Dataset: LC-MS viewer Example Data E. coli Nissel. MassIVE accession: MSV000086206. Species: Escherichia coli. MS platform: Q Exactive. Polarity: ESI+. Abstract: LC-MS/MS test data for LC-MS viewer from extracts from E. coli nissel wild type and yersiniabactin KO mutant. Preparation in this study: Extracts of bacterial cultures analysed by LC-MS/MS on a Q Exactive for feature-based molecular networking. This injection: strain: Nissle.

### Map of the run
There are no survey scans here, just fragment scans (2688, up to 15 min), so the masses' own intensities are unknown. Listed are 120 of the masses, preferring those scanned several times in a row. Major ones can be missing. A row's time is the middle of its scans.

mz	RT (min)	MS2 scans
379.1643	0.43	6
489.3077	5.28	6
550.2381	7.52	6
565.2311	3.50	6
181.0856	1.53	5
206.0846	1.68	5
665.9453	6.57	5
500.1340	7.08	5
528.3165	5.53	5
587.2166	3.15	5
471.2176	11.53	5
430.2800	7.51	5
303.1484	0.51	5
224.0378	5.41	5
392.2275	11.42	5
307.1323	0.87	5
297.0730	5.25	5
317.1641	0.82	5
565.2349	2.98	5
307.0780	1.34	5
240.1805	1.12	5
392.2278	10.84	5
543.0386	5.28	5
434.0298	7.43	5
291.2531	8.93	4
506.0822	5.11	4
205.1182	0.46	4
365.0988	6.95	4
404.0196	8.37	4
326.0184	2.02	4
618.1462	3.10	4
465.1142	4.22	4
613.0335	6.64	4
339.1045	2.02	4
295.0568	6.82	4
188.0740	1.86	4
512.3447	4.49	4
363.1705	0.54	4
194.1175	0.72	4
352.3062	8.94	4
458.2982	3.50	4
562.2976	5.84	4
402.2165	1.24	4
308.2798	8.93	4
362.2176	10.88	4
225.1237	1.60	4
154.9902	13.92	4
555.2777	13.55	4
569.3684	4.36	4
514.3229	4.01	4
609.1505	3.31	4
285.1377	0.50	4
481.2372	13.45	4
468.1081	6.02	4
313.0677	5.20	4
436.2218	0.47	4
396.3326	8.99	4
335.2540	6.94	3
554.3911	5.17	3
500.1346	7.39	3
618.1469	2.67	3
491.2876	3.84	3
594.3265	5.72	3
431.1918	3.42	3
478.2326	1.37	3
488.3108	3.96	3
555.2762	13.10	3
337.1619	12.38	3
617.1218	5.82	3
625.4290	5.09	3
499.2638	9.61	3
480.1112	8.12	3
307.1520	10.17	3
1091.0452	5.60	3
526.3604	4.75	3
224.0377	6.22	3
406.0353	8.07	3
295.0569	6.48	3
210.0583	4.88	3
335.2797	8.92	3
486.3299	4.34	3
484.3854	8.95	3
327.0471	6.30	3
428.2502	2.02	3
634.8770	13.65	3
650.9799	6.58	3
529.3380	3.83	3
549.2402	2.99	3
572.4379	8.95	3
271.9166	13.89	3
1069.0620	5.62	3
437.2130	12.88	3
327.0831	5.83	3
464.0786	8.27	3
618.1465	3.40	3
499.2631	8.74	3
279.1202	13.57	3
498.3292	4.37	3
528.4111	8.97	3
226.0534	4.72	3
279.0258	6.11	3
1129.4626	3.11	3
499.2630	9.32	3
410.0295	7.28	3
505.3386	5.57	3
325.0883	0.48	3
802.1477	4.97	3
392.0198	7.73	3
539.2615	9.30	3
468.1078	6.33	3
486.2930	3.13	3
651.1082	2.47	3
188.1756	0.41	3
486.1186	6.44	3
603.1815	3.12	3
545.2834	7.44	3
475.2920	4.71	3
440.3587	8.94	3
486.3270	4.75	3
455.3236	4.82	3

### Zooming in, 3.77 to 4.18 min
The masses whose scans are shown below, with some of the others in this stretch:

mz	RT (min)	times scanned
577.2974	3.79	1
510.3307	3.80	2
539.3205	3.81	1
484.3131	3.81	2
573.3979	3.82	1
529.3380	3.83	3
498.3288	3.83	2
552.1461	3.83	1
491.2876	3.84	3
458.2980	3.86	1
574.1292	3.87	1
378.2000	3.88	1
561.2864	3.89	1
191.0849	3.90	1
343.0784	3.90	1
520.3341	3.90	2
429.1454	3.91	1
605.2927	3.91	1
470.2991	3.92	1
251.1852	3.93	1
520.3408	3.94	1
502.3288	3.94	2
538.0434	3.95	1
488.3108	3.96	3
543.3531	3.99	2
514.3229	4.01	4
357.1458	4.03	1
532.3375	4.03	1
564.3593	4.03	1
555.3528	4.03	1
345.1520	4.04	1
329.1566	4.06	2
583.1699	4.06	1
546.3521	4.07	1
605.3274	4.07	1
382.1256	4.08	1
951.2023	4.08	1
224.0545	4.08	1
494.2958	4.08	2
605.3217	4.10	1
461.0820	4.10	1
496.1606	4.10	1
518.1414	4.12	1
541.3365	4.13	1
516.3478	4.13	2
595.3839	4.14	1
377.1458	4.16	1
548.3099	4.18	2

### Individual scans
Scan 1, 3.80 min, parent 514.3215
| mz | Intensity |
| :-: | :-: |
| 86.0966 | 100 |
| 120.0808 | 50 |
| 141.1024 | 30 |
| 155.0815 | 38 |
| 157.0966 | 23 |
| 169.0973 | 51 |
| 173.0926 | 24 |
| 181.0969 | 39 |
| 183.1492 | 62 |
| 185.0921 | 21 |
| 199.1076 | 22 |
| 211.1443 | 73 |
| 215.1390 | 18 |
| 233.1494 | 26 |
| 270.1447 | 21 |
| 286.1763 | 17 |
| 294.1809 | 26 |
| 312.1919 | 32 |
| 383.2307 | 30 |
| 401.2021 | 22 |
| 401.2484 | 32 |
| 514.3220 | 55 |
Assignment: Likely formula C24H43N5O7 ([M+H]+, ion C24H44N5O7+). Confidence 0.79. Likely class: Polypeptides.
Assigned peaks: 86.0966 C5H12N+; 120.0808 C8H10N+; 141.1024 C7H13N2O+; 155.0815 C7H11N2O2+; 157.0966 C7H13N2O2+; 169.0973 C8H13N2O2+; 173.0926 C7H13N2O3+; 181.0969 C9H13N2O2+; 183.1492 C10H19N2O+; 185.0921 C8H13N2O3+; 199.1076 C9H15N2O3+; 211.1443 C11H19N2O2+; 215.1390 C10H19N2O3+; 233.1494 C10H21N2O4+; 270.1447 C12H20N3O4+; 286.1763 C13H24N3O4+; 294.1809 C15H24N3O3+; 312.1919 C15H26N3O4+; 401.2021 C17H29N4O7+; 514.3220 C24H44N5O7+ precursor

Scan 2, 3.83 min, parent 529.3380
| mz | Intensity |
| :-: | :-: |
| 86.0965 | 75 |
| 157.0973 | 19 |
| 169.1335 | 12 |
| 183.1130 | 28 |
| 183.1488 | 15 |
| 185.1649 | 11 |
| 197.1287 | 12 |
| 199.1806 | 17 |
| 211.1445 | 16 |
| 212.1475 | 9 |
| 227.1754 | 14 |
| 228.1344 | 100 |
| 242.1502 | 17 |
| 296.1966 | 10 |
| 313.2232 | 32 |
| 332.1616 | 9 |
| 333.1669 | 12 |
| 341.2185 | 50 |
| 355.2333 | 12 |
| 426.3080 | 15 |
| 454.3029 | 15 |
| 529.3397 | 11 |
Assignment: Small ions: 157.0973 C7H13N2O2+, 86.0965 C5H12N+. Formula candidates: C29H45N4O5+, score 0.12. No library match.

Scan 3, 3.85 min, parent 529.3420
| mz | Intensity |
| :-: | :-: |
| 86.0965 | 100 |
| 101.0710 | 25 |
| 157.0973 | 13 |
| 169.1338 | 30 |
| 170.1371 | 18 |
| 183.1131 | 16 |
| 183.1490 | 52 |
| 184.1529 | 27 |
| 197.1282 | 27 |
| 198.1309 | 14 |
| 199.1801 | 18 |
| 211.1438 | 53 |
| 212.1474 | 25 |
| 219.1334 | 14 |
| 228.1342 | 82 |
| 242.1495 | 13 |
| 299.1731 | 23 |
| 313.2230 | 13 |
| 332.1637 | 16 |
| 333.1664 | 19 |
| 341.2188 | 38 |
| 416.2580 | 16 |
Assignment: Small ions: 169.1338 C9H17N2O+, 157.0973 C7H13N2O2+, 101.0710 C4H9N2O+, 86.0965 C5H12N+. Formula candidates: C26H49N4O5S+, score 0.15. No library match.

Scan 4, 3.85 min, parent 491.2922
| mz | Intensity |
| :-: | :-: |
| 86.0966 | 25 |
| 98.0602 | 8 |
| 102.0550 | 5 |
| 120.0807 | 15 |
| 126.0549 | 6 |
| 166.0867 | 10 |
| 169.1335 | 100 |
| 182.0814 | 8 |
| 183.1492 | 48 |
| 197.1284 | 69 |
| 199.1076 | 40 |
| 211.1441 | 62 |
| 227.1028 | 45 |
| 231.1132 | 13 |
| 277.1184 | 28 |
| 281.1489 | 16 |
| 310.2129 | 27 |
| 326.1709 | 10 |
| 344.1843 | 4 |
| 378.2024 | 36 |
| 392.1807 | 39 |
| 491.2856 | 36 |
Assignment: Small ions: 126.0549 C6H8NO2+, 120.0807 C8H10N+, 102.0550 C4H8NO2+, 98.0602 C5H8NO+, 86.0966 C5H12N+. Formula candidates: C30H39N2O4+, score 0.20; C27H43N2O4S+, score 0.14. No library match.

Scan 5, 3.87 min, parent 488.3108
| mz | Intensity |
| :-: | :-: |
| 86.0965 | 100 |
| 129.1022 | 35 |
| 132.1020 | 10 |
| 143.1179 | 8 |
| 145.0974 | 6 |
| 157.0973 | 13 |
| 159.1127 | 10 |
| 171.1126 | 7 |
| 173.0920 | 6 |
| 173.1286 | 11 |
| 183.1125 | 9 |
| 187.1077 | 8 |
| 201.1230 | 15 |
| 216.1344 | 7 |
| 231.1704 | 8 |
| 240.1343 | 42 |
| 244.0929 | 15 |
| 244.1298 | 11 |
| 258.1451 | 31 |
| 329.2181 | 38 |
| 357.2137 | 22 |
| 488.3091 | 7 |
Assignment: Small ions: 173.1286 C8H17N2O2+, 173.0920 C7H13N2O3+, 159.1127 C7H15N2O2+, 157.0973 C7H13N2O2+, 145.0974 C6H13N2O2+, 143.1179 C7H15N2O+, 132.1020 C6H14NO2+, 129.1022 C6H13N2O+, 86.0965 C5H12N+. Formula: undetermined. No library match.

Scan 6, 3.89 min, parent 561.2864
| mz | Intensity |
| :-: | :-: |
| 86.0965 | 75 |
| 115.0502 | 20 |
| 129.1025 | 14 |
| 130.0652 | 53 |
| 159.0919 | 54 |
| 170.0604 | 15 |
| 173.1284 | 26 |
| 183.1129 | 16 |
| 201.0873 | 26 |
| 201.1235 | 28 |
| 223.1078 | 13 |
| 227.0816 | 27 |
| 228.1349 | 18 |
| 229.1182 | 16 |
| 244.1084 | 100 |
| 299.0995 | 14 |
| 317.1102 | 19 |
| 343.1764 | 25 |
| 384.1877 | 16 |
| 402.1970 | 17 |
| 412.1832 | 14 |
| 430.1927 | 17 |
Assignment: Best ion formula, uncertain: C23H41N6O10+. The call may need more than this one scan. Confidence 0.60.
Assigned peaks: 86.0965 C5H12N+; 115.0502 C4H7N2O2+; 129.1025 C6H13N2O+; 130.0652 C9H8N+; 159.0919 C10H11N2+; 170.0604 C11H8NO+; 173.1284 C8H17N2O2+; 183.1129 C9H15N2O2+; 201.0873 C8H13N2O4+; 201.1235 C9H17N2O3+; 223.1078 C11H15N2O3+; 227.0816 C13H11N2O2+; 228.1349 C10H18N3O3+; 229.1182 C10H17N2O4+; 244.1084 C13H14N3O2+; 299.0995 C11H15N4O6+; 317.1102 C11H17N4O7+; 343.1764 C17H27O7+; 402.1970 C16H28N5O7+; 412.1832 C17H26N5O7+; 430.1927 C17H28N5O8+

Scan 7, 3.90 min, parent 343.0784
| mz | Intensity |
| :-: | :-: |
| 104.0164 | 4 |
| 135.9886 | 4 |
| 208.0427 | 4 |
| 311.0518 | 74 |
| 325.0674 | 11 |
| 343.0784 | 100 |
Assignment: Likely formula C14H18N2O4S2 ([M+H]+, ion C14H19N2O4S2+). Confidence 0.74.
Assigned peaks: 104.0164 C3H6NOS+; 135.9886 C3H6NOS2+; 208.0427 C10H10NO2S+; 311.0518 C13H15N2O3S2+ loss of CH4O; 325.0674 C14H17N2O3S2+ loss of H2O; 343.0784 C14H19N2O4S2+ precursor

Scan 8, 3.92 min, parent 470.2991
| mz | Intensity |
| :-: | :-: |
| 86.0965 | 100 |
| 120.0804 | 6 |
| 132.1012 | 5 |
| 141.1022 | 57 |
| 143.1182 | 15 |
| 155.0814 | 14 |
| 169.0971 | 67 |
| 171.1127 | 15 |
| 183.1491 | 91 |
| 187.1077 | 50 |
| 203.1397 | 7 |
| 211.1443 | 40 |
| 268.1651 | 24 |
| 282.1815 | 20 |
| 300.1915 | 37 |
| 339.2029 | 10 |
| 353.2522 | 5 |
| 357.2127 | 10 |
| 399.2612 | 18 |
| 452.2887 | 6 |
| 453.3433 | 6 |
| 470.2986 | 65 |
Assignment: Best ion formula, uncertain: C22H40N5O6+. Confidence 0.51.
Assigned peaks: 86.0965 C5H12N+; 120.0804 C8H10N+; 132.1012 C6H14NO2+; 141.1022 C7H13N2O+; 143.1182 C7H15N2O+; 155.0814 C7H11N2O2+; 169.0971 C8H13N2O2+; 171.1127 C8H15N2O2+; 183.1491 C10H19N2O+; 187.1077 C8H15N2O3+; 203.1397 C9H19N2O3+; 211.1443 C11H19N2O2+; 268.1651 C13H22N3O3+; 282.1815 C14H24N3O3+; 300.1915 C14H26N3O4+; 339.2029 C16H27N4O4+; 357.2127 C16H29N4O5+; 399.2612 C19H35N4O5+ loss of C3H5NO; 452.2887 C22H38N5O5+ loss of H2O; 470.2986 C22H40N5O6+ precursor

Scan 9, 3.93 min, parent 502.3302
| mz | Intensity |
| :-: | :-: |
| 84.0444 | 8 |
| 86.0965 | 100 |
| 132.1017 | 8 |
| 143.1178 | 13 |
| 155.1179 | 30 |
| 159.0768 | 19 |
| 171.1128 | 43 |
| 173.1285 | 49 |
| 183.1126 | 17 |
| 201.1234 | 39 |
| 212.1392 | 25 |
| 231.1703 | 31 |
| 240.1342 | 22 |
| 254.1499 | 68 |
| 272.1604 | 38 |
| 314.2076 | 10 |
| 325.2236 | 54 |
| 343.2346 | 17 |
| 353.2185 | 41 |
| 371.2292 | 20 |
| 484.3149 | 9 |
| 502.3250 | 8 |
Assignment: Small ions: 173.1285 C8H17N2O2+, 159.0768 C6H11N2O3+, 155.1179 C8H15N2O+, 143.1178 C7H15N2O+, 86.0965 C5H12N+, 84.0444 C4H6NO+. Formula: undetermined. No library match.

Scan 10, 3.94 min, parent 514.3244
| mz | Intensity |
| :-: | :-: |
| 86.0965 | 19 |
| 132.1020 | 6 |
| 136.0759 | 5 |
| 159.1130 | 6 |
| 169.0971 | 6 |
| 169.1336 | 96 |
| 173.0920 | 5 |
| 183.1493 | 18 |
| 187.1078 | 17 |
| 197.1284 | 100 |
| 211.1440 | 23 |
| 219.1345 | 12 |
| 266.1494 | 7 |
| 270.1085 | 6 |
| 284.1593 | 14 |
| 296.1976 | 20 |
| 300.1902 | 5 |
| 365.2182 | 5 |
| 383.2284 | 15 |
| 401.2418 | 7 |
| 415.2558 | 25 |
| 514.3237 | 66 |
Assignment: Likely formula C24H43N5O7 ([M+H]+, ion C24H44N5O7+). This scan alone may not settle the call. Confidence 0.75.
Assigned peaks: 86.0965 C5H12N+; 132.1020 C6H14NO2+; 136.0759 C8H10NO+; 159.1130 C7H15N2O2+; 169.0971 C8H13N2O2+; 169.1336 C9H17N2O+; 173.0920 C7H13N2O3+; 183.1493 C10H19N2O+; 187.1078 C8H15N2O3+; 197.1284 C10H17N2O2+; 211.1440 C11H19N2O2+; 219.1345 C9H19N2O4+; 266.1494 C13H20N3O3+; 270.1085 C11H16N3O5+; 284.1593 C13H22N3O4+; 296.1976 C15H26N3O3+; 365.2182 C18H29N4O4+; 383.2284 C18H31N4O5+; 415.2558 C19H35N4O6+ loss of C5H9NO; 514.3237 C24H44N5O7+ precursor

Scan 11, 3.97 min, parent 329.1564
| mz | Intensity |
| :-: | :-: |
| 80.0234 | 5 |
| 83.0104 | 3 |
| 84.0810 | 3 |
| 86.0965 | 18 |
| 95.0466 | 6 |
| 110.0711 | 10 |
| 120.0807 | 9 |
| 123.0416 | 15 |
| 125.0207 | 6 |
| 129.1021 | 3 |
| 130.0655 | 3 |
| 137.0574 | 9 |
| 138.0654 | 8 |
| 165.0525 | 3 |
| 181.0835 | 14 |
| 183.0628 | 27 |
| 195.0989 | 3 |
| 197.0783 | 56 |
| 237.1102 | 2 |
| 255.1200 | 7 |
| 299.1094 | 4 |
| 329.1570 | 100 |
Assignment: Small ions: 120.0807 C8H10N+, 110.0711 C5H8N3+, 86.0965 C5H12N+. Formula: undetermined. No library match.

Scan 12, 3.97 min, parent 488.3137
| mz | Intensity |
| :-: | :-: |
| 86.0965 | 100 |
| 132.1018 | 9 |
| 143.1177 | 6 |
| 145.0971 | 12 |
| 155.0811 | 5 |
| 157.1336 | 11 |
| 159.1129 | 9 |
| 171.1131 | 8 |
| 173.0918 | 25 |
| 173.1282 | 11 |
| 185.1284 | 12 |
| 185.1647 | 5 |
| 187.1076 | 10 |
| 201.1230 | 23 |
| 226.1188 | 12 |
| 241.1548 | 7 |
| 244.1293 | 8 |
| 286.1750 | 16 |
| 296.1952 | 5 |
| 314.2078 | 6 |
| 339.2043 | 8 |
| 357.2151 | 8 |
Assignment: Small ions: 173.0918 C7H13N2O3+, 171.1131 C8H15N2O2+, 159.1129 C7H15N2O2+, 157.1336 C8H17N2O+, 145.0971 C6H13N2O2+, 132.1018 C6H14NO2+, 86.0965 C5H12N+. Formula: undetermined. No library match.

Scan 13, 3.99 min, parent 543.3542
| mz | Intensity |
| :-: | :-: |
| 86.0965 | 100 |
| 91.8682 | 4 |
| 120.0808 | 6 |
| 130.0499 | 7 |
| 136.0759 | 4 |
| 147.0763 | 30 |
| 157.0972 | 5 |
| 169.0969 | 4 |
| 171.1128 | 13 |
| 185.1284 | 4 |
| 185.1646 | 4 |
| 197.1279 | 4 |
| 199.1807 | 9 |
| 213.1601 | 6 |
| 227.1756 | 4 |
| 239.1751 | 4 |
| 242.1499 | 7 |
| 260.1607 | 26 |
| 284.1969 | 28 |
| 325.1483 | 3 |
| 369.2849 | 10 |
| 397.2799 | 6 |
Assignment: Likely formula C25H46N6O7 ([M+H]+, ion C25H47N6O7+). Confidence 0.82.
Assigned peaks: 86.0965 C5H12N+; 120.0808 C8H10N+; 130.0499 C5H8NO3+; 147.0763 C5H11N2O3+; 157.0972 C7H13N2O2+; 171.1128 C8H15N2O2+; 185.1284 C9H17N2O2+; 185.1646 C10H21N2O+; 199.1807 C11H23N2O+; 213.1601 C11H21N2O2+; 239.1751 C13H23N2O2+; 242.1499 C11H20N3O3+; 260.1607 C11H22N3O4+; 284.1969 C14H26N3O3+; 369.2849 C19H37N4O3+; 397.2799 C20H37N4O4+

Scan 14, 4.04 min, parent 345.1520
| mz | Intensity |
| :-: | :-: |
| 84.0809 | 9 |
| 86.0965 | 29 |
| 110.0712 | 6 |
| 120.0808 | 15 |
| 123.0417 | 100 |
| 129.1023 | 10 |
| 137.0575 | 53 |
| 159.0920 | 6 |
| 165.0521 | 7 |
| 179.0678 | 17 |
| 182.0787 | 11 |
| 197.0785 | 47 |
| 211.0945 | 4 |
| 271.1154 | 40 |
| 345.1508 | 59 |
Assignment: Small ions: 159.0920 C10H11N2+, 129.1023 C6H13N2O+, 120.0808 C8H10N+, 110.0712 C5H8N3+, 86.0965 C5H12N+, 84.0809 C5H10N+. Formula: undetermined. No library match.

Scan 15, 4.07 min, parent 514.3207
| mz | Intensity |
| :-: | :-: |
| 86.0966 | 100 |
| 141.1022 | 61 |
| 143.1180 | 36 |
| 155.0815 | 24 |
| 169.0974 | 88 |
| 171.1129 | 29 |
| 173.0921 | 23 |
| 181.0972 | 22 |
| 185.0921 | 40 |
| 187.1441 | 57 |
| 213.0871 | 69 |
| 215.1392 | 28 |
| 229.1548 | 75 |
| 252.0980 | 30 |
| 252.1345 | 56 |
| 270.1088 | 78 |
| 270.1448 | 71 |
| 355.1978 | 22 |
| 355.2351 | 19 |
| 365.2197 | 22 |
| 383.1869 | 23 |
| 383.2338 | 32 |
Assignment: Small ions: 173.0921 C7H13N2O3+, 171.1129 C8H15N2O2+, 169.0974 C8H13N2O2+, 155.0815 C7H11N2O2+, 143.1180 C7H15N2O+, 141.1022 C7H13N2O+, 86.0966 C5H12N+. Formula: undetermined. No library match.

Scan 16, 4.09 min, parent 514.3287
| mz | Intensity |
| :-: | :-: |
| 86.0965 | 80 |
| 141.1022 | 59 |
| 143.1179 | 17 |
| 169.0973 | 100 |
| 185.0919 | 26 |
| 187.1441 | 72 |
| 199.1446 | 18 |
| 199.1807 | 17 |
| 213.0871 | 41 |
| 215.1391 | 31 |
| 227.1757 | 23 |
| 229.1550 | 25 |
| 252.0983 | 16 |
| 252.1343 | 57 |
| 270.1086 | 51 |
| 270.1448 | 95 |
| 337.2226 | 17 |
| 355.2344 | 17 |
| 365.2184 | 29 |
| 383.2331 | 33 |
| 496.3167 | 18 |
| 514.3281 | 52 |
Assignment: Best ion formula, uncertain: C29H44N3O5+. Confidence 0.63.
Assigned peaks: 86.0965 C5H12N+; 141.1022 C7H13N2O+; 143.1179 C7H15N2O+; 169.0973 C8H13N2O2+; 185.0919 C8H13N2O3+; 187.1441 C9H19N2O2+; 199.1446 C10H19N2O2+; 199.1807 C11H23N2O+; 213.0871 C9H13N2O4+; 215.1391 C10H19N2O3+; 227.1757 C12H23N2O2+; 229.1550 C11H21N2O3+; 252.0983 C11H14N3O4+; 252.1343 C12H18N3O3+; 270.1086 C11H16N3O5+; 270.1448 C12H20N3O4+; 355.2344 C19H33NO5+•; 365.2184 C20H31NO5+•; 383.2331 C23H31N2O3+; 496.3167 C29H42N3O4+ loss of H2O; 514.3281 C29H44N3O5+ precursor

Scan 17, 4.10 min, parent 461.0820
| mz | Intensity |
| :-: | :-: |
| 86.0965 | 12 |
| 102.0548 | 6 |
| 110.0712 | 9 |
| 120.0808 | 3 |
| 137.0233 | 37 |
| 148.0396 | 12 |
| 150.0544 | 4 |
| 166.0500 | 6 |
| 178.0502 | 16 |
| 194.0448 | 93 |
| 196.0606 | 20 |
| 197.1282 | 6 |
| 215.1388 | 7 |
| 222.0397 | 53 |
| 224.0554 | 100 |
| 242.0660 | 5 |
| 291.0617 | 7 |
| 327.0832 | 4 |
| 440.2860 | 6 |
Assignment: Small ions: 110.0712 C5H8N3+, 102.0548 C4H8NO2+, 86.0965 C5H12N+. Formula candidates: C14H18N6O10P+, score 0.50. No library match.

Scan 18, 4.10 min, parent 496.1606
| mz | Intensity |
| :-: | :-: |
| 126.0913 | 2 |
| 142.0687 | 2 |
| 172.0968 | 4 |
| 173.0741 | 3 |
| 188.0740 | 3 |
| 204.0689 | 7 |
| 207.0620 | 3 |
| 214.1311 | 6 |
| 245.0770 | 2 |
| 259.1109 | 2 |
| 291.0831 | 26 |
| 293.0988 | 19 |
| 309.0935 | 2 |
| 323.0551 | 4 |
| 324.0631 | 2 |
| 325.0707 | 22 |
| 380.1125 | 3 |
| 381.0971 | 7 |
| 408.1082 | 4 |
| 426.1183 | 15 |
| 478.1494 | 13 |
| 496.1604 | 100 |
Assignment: Mass differences fit H2O to 478.1494. Small ions: 126.0913 C7H12NO+. Formula: undetermined. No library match.

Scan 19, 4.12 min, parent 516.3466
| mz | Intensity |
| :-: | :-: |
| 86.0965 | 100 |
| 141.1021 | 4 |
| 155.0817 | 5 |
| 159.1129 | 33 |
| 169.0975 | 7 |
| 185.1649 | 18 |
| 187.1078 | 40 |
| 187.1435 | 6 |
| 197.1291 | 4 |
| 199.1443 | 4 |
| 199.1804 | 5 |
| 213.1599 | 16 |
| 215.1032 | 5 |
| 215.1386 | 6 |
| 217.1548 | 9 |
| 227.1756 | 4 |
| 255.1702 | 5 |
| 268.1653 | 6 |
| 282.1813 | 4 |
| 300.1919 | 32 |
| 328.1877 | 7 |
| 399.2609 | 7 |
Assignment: Small ions: 169.0975 C8H13N2O2+, 159.1129 C7H15N2O2+, 155.0817 C7H11N2O2+, 86.0965 C5H12N+. Formula: undetermined. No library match.

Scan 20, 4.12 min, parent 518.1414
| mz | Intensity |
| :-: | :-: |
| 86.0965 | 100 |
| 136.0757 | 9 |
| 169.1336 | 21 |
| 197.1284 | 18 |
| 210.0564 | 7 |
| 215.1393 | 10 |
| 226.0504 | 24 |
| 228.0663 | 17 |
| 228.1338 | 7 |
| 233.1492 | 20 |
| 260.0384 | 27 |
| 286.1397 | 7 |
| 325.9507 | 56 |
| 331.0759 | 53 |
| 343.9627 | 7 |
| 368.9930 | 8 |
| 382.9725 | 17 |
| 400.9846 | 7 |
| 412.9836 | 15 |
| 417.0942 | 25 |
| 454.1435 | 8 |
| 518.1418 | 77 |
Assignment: Small ions: 169.1336 C9H17N2O+, 136.0757 C8H10NO+, 86.0965 C5H12N+. Formula: undetermined. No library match.

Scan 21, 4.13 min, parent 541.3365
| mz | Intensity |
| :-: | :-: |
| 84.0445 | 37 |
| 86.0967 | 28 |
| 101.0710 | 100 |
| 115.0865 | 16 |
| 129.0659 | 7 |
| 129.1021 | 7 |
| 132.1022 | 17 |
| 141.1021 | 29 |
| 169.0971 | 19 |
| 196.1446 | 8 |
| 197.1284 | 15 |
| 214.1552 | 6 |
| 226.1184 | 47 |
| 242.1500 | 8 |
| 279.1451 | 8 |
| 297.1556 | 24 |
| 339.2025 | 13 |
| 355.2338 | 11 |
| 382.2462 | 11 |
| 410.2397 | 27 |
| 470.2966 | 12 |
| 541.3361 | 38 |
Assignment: Small ions: 132.1022 C6H14NO2+, 129.0659 C5H9N2O2+, 115.0865 C5H11N2O+, 101.0710 C4H9N2O+, 86.0967 C5H12N+, 84.0445 C4H6NO+. Formula: undetermined. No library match.

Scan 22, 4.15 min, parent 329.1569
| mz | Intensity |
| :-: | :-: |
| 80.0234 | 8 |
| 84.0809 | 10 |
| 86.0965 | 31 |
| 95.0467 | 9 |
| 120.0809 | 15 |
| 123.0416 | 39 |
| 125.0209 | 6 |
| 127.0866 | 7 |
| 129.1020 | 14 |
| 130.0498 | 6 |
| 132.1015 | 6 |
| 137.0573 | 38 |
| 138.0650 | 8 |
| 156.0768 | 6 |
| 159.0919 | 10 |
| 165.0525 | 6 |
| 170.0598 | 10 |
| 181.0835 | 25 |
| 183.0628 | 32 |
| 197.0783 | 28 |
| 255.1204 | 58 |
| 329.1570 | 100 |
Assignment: Small ions: 159.0919 C10H11N2+, 156.0768 C6H10N3O2+, 130.0498 C5H8NO3+, 127.0866 C6H11N2O+, 120.0809 C8H10N+, 86.0965 C5H12N+, 84.0809 C5H10N+. Formula: undetermined. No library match.

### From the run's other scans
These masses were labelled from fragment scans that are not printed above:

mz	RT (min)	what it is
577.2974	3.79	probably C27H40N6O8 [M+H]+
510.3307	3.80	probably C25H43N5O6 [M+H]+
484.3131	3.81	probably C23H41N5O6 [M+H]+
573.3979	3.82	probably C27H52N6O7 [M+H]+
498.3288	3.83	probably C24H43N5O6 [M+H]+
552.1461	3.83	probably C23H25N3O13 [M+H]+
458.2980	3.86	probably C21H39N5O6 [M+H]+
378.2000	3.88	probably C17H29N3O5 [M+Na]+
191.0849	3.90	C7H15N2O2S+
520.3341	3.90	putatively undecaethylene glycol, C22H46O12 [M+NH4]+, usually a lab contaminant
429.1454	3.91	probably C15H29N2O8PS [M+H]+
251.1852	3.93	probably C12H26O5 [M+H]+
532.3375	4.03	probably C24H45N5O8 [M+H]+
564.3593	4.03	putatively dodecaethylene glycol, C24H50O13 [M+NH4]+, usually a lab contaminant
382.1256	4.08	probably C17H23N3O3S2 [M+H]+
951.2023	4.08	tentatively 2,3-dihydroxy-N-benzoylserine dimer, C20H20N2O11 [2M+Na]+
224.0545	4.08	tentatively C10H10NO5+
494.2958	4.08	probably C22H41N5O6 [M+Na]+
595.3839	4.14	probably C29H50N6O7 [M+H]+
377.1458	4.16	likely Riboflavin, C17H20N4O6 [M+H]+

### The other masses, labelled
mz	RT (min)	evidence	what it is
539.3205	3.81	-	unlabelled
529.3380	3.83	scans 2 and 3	unlabelled
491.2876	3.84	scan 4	unlabelled
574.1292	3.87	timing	probably [M+Na]+ of the molecule that gives 552.1461 (C23H25N3O13)
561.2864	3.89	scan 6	tentatively C23H41N6O10+
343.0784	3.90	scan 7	probably C14H18N2O4S2 [M+H]+
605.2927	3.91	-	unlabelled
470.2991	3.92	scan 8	tentatively C22H40N5O6+
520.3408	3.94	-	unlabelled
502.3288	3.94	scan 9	unlabelled
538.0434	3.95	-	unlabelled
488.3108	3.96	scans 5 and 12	unlabelled
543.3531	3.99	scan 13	probably C25H46N6O7 [M+H]+
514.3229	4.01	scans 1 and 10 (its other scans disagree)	probably C24H43N5O7 [M+H]+
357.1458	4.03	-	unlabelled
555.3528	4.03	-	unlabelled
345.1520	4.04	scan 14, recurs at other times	unlabelled (perhaps background, or a peak's tail)
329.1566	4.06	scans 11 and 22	unlabelled
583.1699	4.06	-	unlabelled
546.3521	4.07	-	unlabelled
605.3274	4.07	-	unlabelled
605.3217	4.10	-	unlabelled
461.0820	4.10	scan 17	unlabelled
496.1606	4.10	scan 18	unlabelled
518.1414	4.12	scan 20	unlabelled
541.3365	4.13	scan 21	unlabelled
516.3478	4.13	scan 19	unlabelled
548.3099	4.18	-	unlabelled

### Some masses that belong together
- At 3.83 min, 2 masses probably come from one molecule, C23H25N3O13: 552.1461 [M+H]+ and 574.1292 [M+Na]+.